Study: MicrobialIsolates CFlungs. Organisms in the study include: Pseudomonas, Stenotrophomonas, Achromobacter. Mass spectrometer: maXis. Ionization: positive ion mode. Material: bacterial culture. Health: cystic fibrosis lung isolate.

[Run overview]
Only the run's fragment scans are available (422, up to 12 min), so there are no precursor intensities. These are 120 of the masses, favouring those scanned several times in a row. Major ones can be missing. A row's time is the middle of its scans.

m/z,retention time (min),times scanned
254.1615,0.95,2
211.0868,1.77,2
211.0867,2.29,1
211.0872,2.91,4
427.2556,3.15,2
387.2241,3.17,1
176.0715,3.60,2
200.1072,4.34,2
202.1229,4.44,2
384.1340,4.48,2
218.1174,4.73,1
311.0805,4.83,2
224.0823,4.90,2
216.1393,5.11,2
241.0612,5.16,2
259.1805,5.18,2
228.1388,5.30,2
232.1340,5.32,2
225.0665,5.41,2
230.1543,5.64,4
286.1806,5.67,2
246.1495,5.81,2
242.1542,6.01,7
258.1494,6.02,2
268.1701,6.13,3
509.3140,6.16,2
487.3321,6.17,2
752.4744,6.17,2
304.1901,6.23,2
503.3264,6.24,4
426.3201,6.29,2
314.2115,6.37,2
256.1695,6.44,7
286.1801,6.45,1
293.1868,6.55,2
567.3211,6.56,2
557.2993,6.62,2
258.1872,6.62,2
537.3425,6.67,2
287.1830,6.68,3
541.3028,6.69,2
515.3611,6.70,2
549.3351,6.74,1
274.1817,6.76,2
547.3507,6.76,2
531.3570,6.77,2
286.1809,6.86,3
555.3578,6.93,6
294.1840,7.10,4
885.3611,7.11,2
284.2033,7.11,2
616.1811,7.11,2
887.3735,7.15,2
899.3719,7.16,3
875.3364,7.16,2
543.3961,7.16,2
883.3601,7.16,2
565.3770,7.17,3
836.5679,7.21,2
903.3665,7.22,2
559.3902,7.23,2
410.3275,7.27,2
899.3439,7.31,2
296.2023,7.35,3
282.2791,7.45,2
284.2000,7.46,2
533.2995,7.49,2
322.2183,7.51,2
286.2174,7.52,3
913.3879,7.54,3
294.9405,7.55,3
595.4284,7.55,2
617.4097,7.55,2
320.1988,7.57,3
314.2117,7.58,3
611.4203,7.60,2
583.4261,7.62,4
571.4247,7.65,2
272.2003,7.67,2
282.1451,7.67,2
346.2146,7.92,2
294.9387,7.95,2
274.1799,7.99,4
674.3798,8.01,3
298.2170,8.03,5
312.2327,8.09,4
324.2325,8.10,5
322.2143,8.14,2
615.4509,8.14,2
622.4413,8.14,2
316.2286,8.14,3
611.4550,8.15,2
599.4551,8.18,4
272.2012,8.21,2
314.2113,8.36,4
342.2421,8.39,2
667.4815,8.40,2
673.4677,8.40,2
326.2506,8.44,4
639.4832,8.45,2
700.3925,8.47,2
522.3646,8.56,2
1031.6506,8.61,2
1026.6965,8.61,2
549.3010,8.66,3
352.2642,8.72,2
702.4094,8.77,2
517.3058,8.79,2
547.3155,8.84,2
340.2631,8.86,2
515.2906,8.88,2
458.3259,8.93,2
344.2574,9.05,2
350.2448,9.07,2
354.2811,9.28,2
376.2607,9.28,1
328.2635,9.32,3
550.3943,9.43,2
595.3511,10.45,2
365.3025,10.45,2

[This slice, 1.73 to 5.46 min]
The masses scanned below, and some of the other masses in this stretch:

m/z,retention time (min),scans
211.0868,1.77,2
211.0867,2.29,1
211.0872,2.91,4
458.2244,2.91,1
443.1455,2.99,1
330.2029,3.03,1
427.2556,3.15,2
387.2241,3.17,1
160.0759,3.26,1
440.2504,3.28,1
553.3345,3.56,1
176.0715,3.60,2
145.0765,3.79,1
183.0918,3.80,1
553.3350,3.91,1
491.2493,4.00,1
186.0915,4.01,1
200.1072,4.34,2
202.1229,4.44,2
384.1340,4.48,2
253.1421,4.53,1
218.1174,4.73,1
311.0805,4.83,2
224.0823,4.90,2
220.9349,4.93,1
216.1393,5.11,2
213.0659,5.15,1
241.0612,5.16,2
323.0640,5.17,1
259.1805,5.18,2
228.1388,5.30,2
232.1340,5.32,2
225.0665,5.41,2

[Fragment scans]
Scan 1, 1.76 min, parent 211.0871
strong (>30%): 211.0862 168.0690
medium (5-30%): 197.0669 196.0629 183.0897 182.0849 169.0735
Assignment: C13H10N2O, seen as [M+H]+. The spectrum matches Pyocyanin, Cn1c2cccc(=O)c-2nc2ccccc21 (MSI level 2). Class: Diazanaphthalenes.

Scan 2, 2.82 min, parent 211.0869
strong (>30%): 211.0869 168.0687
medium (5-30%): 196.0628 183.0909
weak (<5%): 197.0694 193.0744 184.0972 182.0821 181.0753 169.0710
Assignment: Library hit: Pyocyanin; C13H10N2O; [M+H]+; Cn1c2cccc(=O)c-2nc2ccccc21. Belongs to Organoheterocyclic compounds > Diazanaphthalenes.
Peaks:
181.0753: C12H9N2+ loss of CH2O
183.0909: C12H11N2+ loss of CO
193.0744: C13H9N2+ loss of H2O
197.0694: C12H9N2O+ loss of CH2
211.0869: precursor

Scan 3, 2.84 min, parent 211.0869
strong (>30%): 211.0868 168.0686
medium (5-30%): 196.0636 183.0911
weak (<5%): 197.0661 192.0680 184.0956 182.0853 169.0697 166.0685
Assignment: [M+H]+ of Pyocyanin (C13H10N2O); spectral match. c1(=O)cccc2n(C)c3ccccc3nc1-2.
Peaks:
183.0911: C12H11N2+ loss of CO
211.0868: precursor

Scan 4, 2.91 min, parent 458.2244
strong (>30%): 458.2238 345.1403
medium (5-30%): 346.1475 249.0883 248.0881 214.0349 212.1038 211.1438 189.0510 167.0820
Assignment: Formula: undetermined. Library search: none.

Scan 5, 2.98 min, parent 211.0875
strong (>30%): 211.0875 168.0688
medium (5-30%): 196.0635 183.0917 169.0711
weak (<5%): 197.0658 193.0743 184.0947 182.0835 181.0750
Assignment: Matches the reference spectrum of Pyocyanin. Formula C13H10N2O, ion [M+H]+, structure Cn1c2cccc(=O)c-2nc2ccccc21.
Peaks:
181.0750: C12H9N2+ loss of CH2O
183.0917: C12H11N2+ loss of CO
193.0743: C13H9N2+ loss of H2O
211.0875: precursor

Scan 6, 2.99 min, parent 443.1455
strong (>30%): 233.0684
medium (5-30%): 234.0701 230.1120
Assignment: Likely Pyocyanin, C[n+]1c2ccccc2nc2c([O-])cccc21 (C13H10N2O, [2M+Na]+). This ion alone may not settle the call. Estimated probability 0.75.
Peaks:
233.0684: C13H10N2NaO+

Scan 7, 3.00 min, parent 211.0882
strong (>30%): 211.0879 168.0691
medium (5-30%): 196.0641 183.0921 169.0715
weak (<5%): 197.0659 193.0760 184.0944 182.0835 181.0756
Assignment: Level 2: Pyocyanin | C13H10N2O | [M+H]+ | Cn1c2cccc(=O)c-2nc2ccccc21.
Peaks:
181.0756: C12H9N2+ loss of CH2O
183.0921: C12H11N2+ loss of CO
193.0760: C13H9N2+ loss of H2O
211.0879: precursor

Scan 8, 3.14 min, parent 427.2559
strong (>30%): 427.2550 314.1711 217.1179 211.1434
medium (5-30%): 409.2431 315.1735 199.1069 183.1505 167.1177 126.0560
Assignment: Likely formula C20H34N4O6 ([M+H]+, ion C20H35N4O6+). Estimated probability 0.98. Class: Polypeptides.
Peaks:
126.0560: C6H8NO2+
167.1177: C9H15N2O+
183.1505: C10H19N2O+
199.1069: C9H15N2O3+
211.1434: C11H19N2O2+
217.1179: C9H17N2O4+
314.1711: C14H24N3O5+
409.2431: C20H33N4O5+ loss of H2O
427.2550: precursor
Candidates for C20H34N4O6 [M+H]+, with the chance of each:
CC(C)CC(N)C(=O)N1CCCC1C(=O)N1CCCC1C(=O)NC(C(=O)O)C(C)O (in silico), p=0.12
CCC(C)C(N)C(=O)N1CCCC1C(=O)N1CCCC1C(=O)NC(C(=O)O)C(C)O (in silico), p=0.08
something else, p=0.80

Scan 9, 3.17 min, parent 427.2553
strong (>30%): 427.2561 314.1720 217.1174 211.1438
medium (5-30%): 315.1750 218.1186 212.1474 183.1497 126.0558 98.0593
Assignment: Likely formula C20H34N4O6 ([M+H]+, ion C20H35N4O6+). Estimated probability 0.97. Class: Polypeptides.
Peaks:
98.0593: C5H8NO+
126.0558: C6H8NO2+
183.1497: C10H19N2O+
211.1438: C11H19N2O2+
217.1174: C9H17N2O4+
427.2561: precursor
Candidates for C20H34N4O6 [M+H]+, with the chance of each:
CC(C)CC(N)C(=O)N1CCCC1C(=O)N1CCCC1C(=O)NC(C(=O)O)C(C)O (in silico), p=0.12
CCC(C)C(N)C(=O)N1CCCC1C(=O)N1CCCC1C(=O)NC(C(=O)O)C(C)O (in silico), p=0.08
something else, p=0.80

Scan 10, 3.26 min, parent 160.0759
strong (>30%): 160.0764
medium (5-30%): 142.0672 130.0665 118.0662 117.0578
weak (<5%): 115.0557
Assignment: Likely formula C10H9NO ([M+H]+, ion C10H10NO+). Estimated probability 0.98.
Peaks:
115.0557: C9H7+ loss of CH3NO
118.0662: C8H8N+ loss of C2H2O
130.0665: C9H8N+ loss of CH2O
160.0764: precursor
Candidates for C10H9NO [M+H]+, with the chance of each:
quinolin-4-ylmethanol, OCc1ccnc2ccccc12, p=0.19
Indole-3-acetaldehyde, O=CCc1c[nH]c2ccccc12, p=0.04
something else, p=0.77

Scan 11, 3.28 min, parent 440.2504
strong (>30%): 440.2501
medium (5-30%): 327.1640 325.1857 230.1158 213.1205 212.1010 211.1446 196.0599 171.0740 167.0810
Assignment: Likely formula C20H33N5O6 ([M+H]+, ion C20H34N5O6+). Estimated probability 0.95.
Peaks:
167.0810: C8H11N2O2+
211.1446: C11H19N2O2+
213.1205: C5H17N4O5+
325.1857: C15H25N4O4+
327.1640: C14H23N4O5+
440.2501: precursor
Candidates for C20H33N5O6 [M+H]+, with the chance of each:
CCC(C)C(N)C(=O)N1CCCC1C(=O)NC(CC(N)=O)C(=O)N1CCCC1C(=O)O (in silico), p=0.08
CC(C)CC(N)C(=O)N1CCCC1C(=O)NC(CC(N)=O)C(=O)N1CCCC1C(=O)O (in silico), p=0.05
something else, p=0.87

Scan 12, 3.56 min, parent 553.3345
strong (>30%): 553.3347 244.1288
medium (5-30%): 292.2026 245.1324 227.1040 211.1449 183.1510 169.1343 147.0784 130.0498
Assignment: [M+H]+ of C26H44N6O7; a weak lead is CC(C)CC(N)C(=O)N1CCCC1C(=O)NC(C(=O)N1CCCC1C(=O)NC(CCC(N)=O)C(=O)O)C(C)C or something close to it. Estimated probability 0.53.
Peaks:
130.0498: C5H8NO3+
169.1343: C9H17N2O+
183.1510: C10H19N2O+
211.1449: C11H19N2O2+
244.1288: C10H18N3O4+
292.2026: C16H26N3O2+
553.3347: precursor

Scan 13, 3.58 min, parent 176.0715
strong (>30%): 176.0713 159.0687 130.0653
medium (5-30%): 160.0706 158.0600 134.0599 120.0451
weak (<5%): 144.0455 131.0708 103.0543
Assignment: Likely formula C10H9NO2 ([M+H]+, ion C10H10NO2+). Estimated probability 0.98. Class: Quinolines and derivatives.
Peaks:
103.0543: C8H7+ loss of C2H3NO2
120.0451: C7H6NO+ loss of C3H4O
130.0653: C9H8N+ loss of CH2O2
134.0599: C8H8NO+ loss of C2H2O
144.0455: C9H6NO+ loss of CH4O
158.0600: C10H8NO+ loss of H2O
176.0713: precursor
Candidates for C10H9NO2 [M+H]+, with the chance of each:
1-hydroxy-2-methylquinolin-4-one, Cc1cc(=O)c2ccccc2n1O, p=0.46
something else, p=0.54

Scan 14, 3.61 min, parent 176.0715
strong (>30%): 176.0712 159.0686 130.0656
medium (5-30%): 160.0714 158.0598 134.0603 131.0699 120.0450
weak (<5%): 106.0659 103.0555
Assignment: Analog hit: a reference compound | O=C(O)Cn1ccc(=O)c2ccccc21 | [M+H]+ | delta -27.9949 | -CO. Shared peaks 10, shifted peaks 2. Ion C10H10NO2+, neutral C10H9NO2. Treat the relationship as a lead only.
Peaks:
103.0555: C8H7+ loss of C2H3NO2
106.0659: C7H8N+ loss of C3H2O2
120.0450: C7H6NO+ loss of C3H4O
130.0656: C9H8N+ loss of CH2O2
158.0598: C10H8NO+ loss of H2O
176.0712: precursor

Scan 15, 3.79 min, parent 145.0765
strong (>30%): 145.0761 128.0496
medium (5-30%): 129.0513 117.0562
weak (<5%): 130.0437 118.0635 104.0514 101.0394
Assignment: Tentatively 4-Aminoquinoline, Nc1ccnc2ccccc12 (C9H8N2, [M+H]+). Estimated probability 0.58. Class: Quinolines and derivatives.
Peaks:
101.0394: C8H5+ loss of CH4N2
118.0635: C8H8N+ loss of HCN
128.0496: C9H6N+ loss of NH3
145.0761: precursor
Candidates for C9H8N2 [M+H]+, with the chance of each:
4-Aminoquinoline, Nc1ccnc2ccccc12, p=0.58
2-aminoquinoline, Nc1ccc2ccccc2n1, p=0.15
something else, p=0.27

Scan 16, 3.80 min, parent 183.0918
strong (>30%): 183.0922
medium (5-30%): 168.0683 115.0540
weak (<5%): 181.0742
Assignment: Tentatively Harman, Cc1nccc2c1[nH]c1ccccc12 (C12H10N2, [M+H]+). Estimated probability 0.60.
Peaks:
115.0540: C9H7+ loss of C3H4N2
183.0922: precursor
Candidates for C12H10N2 [M+H]+, with the chance of each:
Harman, Cc1nccc2c1[nH]c1ccccc12, p=0.60
2,6-dimethylpyrrolo[3,2-f]indole, CC1=Cc2cc3c(cc2=N1)N=C(C)C=3, p=0.09
Marinoquinoline A, Cc1nc2ccccc2c2cc[nH]c12, p=0.07
something else, p=0.24

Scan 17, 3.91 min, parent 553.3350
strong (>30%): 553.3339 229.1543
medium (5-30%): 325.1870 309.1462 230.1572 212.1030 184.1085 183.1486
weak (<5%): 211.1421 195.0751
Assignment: Likely formula C26H44N6O7 ([M+H]+, ion C26H45N6O7+). Estimated probability 0.93.
Peaks:
183.1486: C10H19N2O+
184.1085: C8H14N3O2+
212.1030: C9H14N3O3+
229.1543: C11H21N2O3+
309.1462: C15H21N2O5+
325.1870: C15H25N4O4+
553.3339: precursor

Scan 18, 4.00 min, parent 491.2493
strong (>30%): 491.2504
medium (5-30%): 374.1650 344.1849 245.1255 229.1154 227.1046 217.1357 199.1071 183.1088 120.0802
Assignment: Likely formula C24H34N4O7 ([M+H]+, ion C24H35N4O7+). Estimated probability 0.96. Class: Polypeptides.
Peaks:
120.0802: C8H10N+
183.1088: C4H15N4O4+
199.1071: C9H15N2O3+
217.1357: C13H17N2O+
229.1154: C5H17N4O6+
245.1255: C9H17N4O4+
491.2504: precursor
Candidates for C24H34N4O7 [M+H]+, with the chance of each:
CC(C)C(NC(=O)C(CCC(=O)O)NC(=O)C1CCCN1C(=O)C(N)Cc1ccccc1)C(=O)O (in silico), p=0.23
something else, p=0.77

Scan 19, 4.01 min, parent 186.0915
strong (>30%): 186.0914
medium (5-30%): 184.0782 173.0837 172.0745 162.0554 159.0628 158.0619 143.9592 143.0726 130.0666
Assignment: Likely formula C12H11NO ([M+H]+, ion C12H12NO+). Estimated probability 0.86.
Peaks:
130.0666: C9H8N+ loss of C3H4O
172.0745: C11H10NO+ loss of CH2
186.0914: precursor

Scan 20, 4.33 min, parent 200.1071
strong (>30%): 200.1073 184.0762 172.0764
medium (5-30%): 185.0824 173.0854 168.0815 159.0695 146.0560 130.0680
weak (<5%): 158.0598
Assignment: Ion C13H14NO+; neutral C13H13NO, RDBE 8; structure open.
Peaks:
158.0598: C10H8NO+ loss of C3H6
168.0815: C12H10N+ loss of CH4O
172.0764: C11H10NO+ loss of C2H4
184.0762: C12H10NO+ loss of CH4
200.1073: precursor

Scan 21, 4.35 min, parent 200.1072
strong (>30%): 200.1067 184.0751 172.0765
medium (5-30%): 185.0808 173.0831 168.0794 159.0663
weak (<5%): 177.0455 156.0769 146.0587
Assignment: Neutral losses: C2H4 to 172.0765, CH4O to 168.0794. Formula candidates: C13H14NO+, score 0.92. If right, neutral C13H13NO, [M+H]+. Assuming C13H14NO+: peaks explained: 184.0751 C12H10NO+, 172.0765 C11H10NO+, 168.0794 C12H10N+, 146.0587 C9H8NO+. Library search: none.

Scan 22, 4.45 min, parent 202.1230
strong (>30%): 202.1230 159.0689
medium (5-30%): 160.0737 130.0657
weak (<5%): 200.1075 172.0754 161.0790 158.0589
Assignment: Likely 2-butyl-1H-quinolin-4-one, CCCCc1cc(=O)c2ccccc2[nH]1 (C13H15NO, [M+H]+). Estimated probability 0.75. Class: Quinolines and derivatives.
Peaks:
130.0657: C9H8N+ loss of C4H8O
172.0754: C11H10NO+ loss of C2H6
202.1230: precursor
Candidates for C13H15NO [M+H]+, with the chance of each:
2-butyl-1H-quinolin-4-one, CCCCc1cc(=O)c2ccccc2[nH]1, p=0.75
2-(2-methylpropyl)-1H-quinolin-4-one, CC(C)Cc1cc(=O)c2ccccc2[nH]1, p=0.03
something else, p=0.22

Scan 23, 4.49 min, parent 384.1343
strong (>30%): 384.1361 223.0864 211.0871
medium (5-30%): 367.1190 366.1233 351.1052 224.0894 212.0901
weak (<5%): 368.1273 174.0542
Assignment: Ion C18H21F3N3OS+; neutral C18H20F3N3OS, RDBE 9; structure open.
Peaks:
211.0871: C13H11N2O+
223.0864: C14H11N2O+
366.1233: C18H19F3N3S+ loss of H2O
384.1361: precursor

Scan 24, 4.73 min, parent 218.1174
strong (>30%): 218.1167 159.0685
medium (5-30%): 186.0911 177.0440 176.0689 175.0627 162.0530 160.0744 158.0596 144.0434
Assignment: Likely formula C13H15NO2 ([M+H]+, ion C13H16NO2+). Estimated probability 0.96. Class: Quinolines and derivatives.
Peaks:
144.0434: C9H6NO+ loss of C4H10O
158.0596: C10H8NO+ loss of C3H8O
176.0689: C10H10NO2+ loss of C3H6
186.0911: C12H12NO+ loss of CH4O
218.1167: precursor
Candidates for C13H15NO2 [M+H]+, with the chance of each:
2-butyl-1-hydroxyquinolin-4-one, CCCCc1cc(=O)c2ccccc2n1O, p=0.15
CC(C)Cc1cc(=O)c2ccccc2n1O (in silico), p=0.06
something else, p=0.79

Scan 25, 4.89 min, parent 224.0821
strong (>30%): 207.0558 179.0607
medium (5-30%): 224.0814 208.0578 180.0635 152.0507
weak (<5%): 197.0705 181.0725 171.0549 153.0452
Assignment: Neutral formula C13H9N3O ([M+H]+); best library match phenazine-1-carboxamide, SMILES NC(=O)c1cccc2nc3ccccc3nc12. Class: Diazanaphthalenes.
Peaks:
152.0507: C11H6N+ loss of C2H4N2O
171.0549: C10H7N2O+ loss of C3H3N
179.0607: C12H7N2+ loss of CH3NO
197.0705: C12H9N2O+ loss of HCN
207.0558: C13H7N2O+ loss of NH3
224.0814: precursor

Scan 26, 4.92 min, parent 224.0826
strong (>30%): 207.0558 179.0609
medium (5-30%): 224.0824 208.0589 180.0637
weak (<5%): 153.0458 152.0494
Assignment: Putatively phenazine-1-carboxamide (C13H9N3O, [M+H]+): NC(=O)c1cccc2nc3ccccc3nc12.
Peaks:
152.0494: C11H6N+ loss of C2H4N2O
179.0609: C12H7N2+ loss of CH3NO
207.0558: C13H7N2O+ loss of NH3
224.0824: precursor

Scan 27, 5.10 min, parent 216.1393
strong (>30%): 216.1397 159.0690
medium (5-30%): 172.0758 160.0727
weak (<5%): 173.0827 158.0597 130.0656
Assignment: Level 2: Pseudane V | C14H17NO | [M+H]+ | CCCCCc1cc(=O)c2ccccc2[nH]1 No standard was run, so an isomer is possible.
Peaks:
130.0656: C9H8N+ loss of C5H10O
158.0597: C10H8NO+ from *Cc1cc(=O)c2ccccc2[nH]1
172.0758: C11H10NO+ loss of C3H8
216.1397: precursor

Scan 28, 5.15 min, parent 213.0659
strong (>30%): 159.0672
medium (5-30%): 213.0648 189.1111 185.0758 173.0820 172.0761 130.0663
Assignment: Formula candidates: C12H9N2O2+, score 0.76. If right, neutral C12H8N2O2, [M+H]+. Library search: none.

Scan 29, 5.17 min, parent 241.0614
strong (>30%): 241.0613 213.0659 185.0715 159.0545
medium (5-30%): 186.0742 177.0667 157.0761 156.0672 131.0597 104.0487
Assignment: Likely formula C13H8N2O3 ([M+H]+, ion C13H9N2O3+). Estimated probability 0.73.
Peaks:
104.0487: C7H6N+
157.0761: C10H9N2+ loss of C3O3
159.0545: C9H7N2O+ loss of C4H2O2
185.0715: C11H9N2O+ loss of C2O2
213.0659: C12H9N2O2+ loss of CO
241.0613: precursor

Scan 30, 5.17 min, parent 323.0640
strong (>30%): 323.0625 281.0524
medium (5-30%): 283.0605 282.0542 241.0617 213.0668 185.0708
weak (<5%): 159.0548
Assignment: Likely formula C15H12N2O5 ([M+Na]+, ion C15H12N2NaO5+). Estimated probability 0.96.
Peaks:
159.0548: C9H7N2O+
185.0708: C11H9N2O+
213.0668: C12H9N2O2+
241.0617: C13H9N2O3+ loss of C2H3NaO2
281.0524: C13H10N2NaO4+ loss of C2H2O
283.0605: C14H12NaO5+ loss of CN2
323.0625: precursor

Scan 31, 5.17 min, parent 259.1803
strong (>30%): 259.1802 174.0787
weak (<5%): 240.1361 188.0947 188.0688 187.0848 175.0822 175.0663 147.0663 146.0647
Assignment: Likely formula C16H22N2O ([M+H]+, ion C16H23N2O+). Estimated probability 0.97. Class: Quinolines and derivatives.
Peaks:
187.0848: C11H11N2O+ loss of C5H12
259.1802: precursor
Candidates for C16H22N2O [M+H]+, with the chance of each:
3-amino-2-heptyl-1H-quinolin-4-one, CCCCCCCc1[nH]c2ccccc2c(=O)c1N, p=0.12
something else, p=0.88

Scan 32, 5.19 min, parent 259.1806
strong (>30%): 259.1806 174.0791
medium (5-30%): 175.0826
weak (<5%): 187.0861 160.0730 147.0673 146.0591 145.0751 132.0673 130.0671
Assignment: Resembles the [M+H]+ spectrum of 2-heptyl-3-hydroxy-4(1H)-Quinolone (CCCCCCCc1[nH]c2ccccc2c(=O)c1O, m/z 260.1645); the precursor differs by +HN -O. 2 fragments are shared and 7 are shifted. Ion C16H23N2O+, neutral C16H22N2O. Suggests O replaced by NH (such as acid to amide). Treat the relationship as a lead only.
Peaks:
145.0751: C9H9N2+
146.0591: C9H8NO+
187.0861: C11H11N2O+ loss of C5H12
259.1806: precursor

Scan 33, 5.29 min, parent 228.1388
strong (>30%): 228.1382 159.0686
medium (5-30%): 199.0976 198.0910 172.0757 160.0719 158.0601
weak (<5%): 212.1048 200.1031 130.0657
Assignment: Likely formula C15H17NO ([M+H]+, ion C15H18NO+). Estimated probability 0.96.
Peaks:
130.0657: C9H8N+ loss of C6H10O
158.0601: C10H8NO+ loss of C5H10
172.0757: C11H10NO+ loss of C4H8
198.0910: C13H12NO+ loss of C2H6
228.1382: precursor
Candidates for C15H17NO [M+H]+, with the chance of each:
2-[(E)-3-methylpent-2-enyl]-1H-quinolin-4-one, CCC(C)=CCc1cc(=O)c2ccccc2[nH]1, p=0.18
CCCC=CCc1cc(=O)c2ccccc2[nH]1 (in silico), p=0.07
something else, p=0.75

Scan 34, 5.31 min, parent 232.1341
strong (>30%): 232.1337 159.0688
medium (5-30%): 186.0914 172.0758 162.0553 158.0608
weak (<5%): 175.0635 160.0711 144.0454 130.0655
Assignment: Tentatively 1-hydroxy-2-pentylquinolin-4-one, CCCCCc1cc(=O)c2ccccc2n1O (C14H17NO2, [M+H]+). Estimated probability 0.59.
Peaks:
130.0655: C9H8N+
144.0454: C9H6NO+ loss of C5H12O
158.0608: C10H8NO+ loss of C4H10O
162.0553: C9H8NO2+ loss of C5H10
172.0758: C11H10NO+ loss of C3H8O
186.0914: C12H12NO+ loss of C2H6O
232.1337: precursor
Candidates for C14H17NO2 [M+H]+, with the chance of each:
1-hydroxy-2-pentylquinolin-4-one, CCCCCc1cc(=O)c2ccccc2n1O, p=0.59
something else, p=0.41

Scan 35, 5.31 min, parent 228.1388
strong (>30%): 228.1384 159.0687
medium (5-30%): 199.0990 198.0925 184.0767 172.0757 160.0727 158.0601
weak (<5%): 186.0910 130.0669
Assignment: Level 3: related to the [M+H]+ ion of 2-(hept-2-en-1-yl)quinolin-4(1H)-one, CCCCC=CCc1cc(=O)c2ccccc2[nH]1, with -CH2 (-14.0157 Da). (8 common, 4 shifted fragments) That gives C15H17NO ([M+H]+). Likely change: one CH2 fewer (demethylated form or lower homolog). The link is tentative.
Peaks:
130.0669: C9H8N+ loss of C6H10O
158.0601: C10H8NO+ loss of C5H10
172.0757: C11H10NO+ loss of C4H8
184.0767: C12H10NO+ loss of C3H8
186.0910: C12H12NO+ loss of C3H6
198.0925: C13H12NO+ loss of C2H6
228.1384: precursor

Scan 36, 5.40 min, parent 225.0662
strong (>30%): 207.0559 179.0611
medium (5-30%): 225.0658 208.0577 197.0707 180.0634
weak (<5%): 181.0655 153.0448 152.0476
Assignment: Putatively phenazine-1-carboxylic acid (C13H8N2O2, [M+H]+): O=C(O)c1cccc2nc3ccccc3nc12. Belongs to Organoheterocyclic compounds / Diazanaphthalenes.
Peaks:
179.0611: C12H7N2+ loss of CH2O2
197.0707: C12H9N2O+ loss of CO
207.0559: C13H7N2O+ loss of H2O
225.0658: precursor

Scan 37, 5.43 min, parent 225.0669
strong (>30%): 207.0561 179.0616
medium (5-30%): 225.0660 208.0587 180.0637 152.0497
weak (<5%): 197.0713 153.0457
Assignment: [M+H]+ of phenazine-1-carboxylic acid (C13H8N2O2); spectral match. O=C(O)c1cccc2nc3ccccc3nc12 Stereochemistry is not determined. (Organoheterocyclic compounds > Diazanaphthalenes).
Peaks:
152.0497: C11H6N+ loss of C2H3NO2
179.0616: C12H7N2+ loss of CH2O2
197.0713: C12H9N2O+ loss of CO
207.0561: C13H7N2O+ loss of H2O
225.0660: precursor

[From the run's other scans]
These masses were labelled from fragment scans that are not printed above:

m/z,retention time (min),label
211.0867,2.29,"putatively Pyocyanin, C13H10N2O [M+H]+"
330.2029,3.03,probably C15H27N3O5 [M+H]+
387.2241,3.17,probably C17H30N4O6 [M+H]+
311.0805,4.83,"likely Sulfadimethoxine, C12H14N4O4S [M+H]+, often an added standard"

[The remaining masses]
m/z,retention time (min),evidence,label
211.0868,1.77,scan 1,"putatively Pyocyanin, C13H10N2O [M+H]+"
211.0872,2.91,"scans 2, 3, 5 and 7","putatively Pyocyanin, C13H10N2O [M+H]+"
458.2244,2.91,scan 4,unassigned
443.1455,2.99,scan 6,"likely Pyocyanin, C13H10N2O [2M+Na]+"
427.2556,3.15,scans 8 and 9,probably C20H34N4O6 [M+H]+
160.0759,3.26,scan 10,probably C10H9NO [M+H]+
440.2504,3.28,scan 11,probably C20H33N5O6 [M+H]+
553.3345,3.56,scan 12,"tentatively CC(C)CC(N)C(=O)N1CCCC1C(=O)NC(C(=O)N1CCCC1C(=O)NC(CCC(N)=O)C(=O)O)C(C)C or an isomer, C26H44N6O7 [M+H]+"
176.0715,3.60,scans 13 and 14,probably C10H9NO2 [M+H]+
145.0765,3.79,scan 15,"tentatively 4-Aminoquinoline, C9H8N2 [M+H]+"
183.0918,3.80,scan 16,"tentatively Harman, C12H10N2 [M+H]+"
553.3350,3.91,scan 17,probably C26H44N6O7 [M+H]+
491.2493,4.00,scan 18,probably C24H34N4O7 [M+H]+
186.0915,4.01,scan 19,probably C12H11NO [M+H]+
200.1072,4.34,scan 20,C13H14NO+
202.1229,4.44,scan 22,"likely 2-butyl-1H-quinolin-4-one, C13H15NO [M+H]+"
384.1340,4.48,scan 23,C18H21F3N3OS+
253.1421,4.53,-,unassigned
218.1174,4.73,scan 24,probably C13H15NO2 [M+H]+
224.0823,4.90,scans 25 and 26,"putatively phenazine-1-carboxamide, C13H9N3O [M+H]+"
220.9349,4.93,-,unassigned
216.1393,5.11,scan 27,"putatively Pseudane V, C14H17NO [M+H]+"
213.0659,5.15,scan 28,unassigned
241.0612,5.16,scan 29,probably C13H8N2O3 [M+H]+
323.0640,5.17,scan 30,probably C15H12N2O5 [M+Na]+
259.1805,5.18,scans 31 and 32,probably C16H22N2O [M+H]+
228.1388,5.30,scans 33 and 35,probably C15H17NO [M+H]+
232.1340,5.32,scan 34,"tentatively 1-hydroxy-2-pentylquinolin-4-one, C14H17NO2 [M+H]+"
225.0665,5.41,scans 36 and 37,"putatively phenazine-1-carboxylic acid, C13H8N2O2 [M+H]+"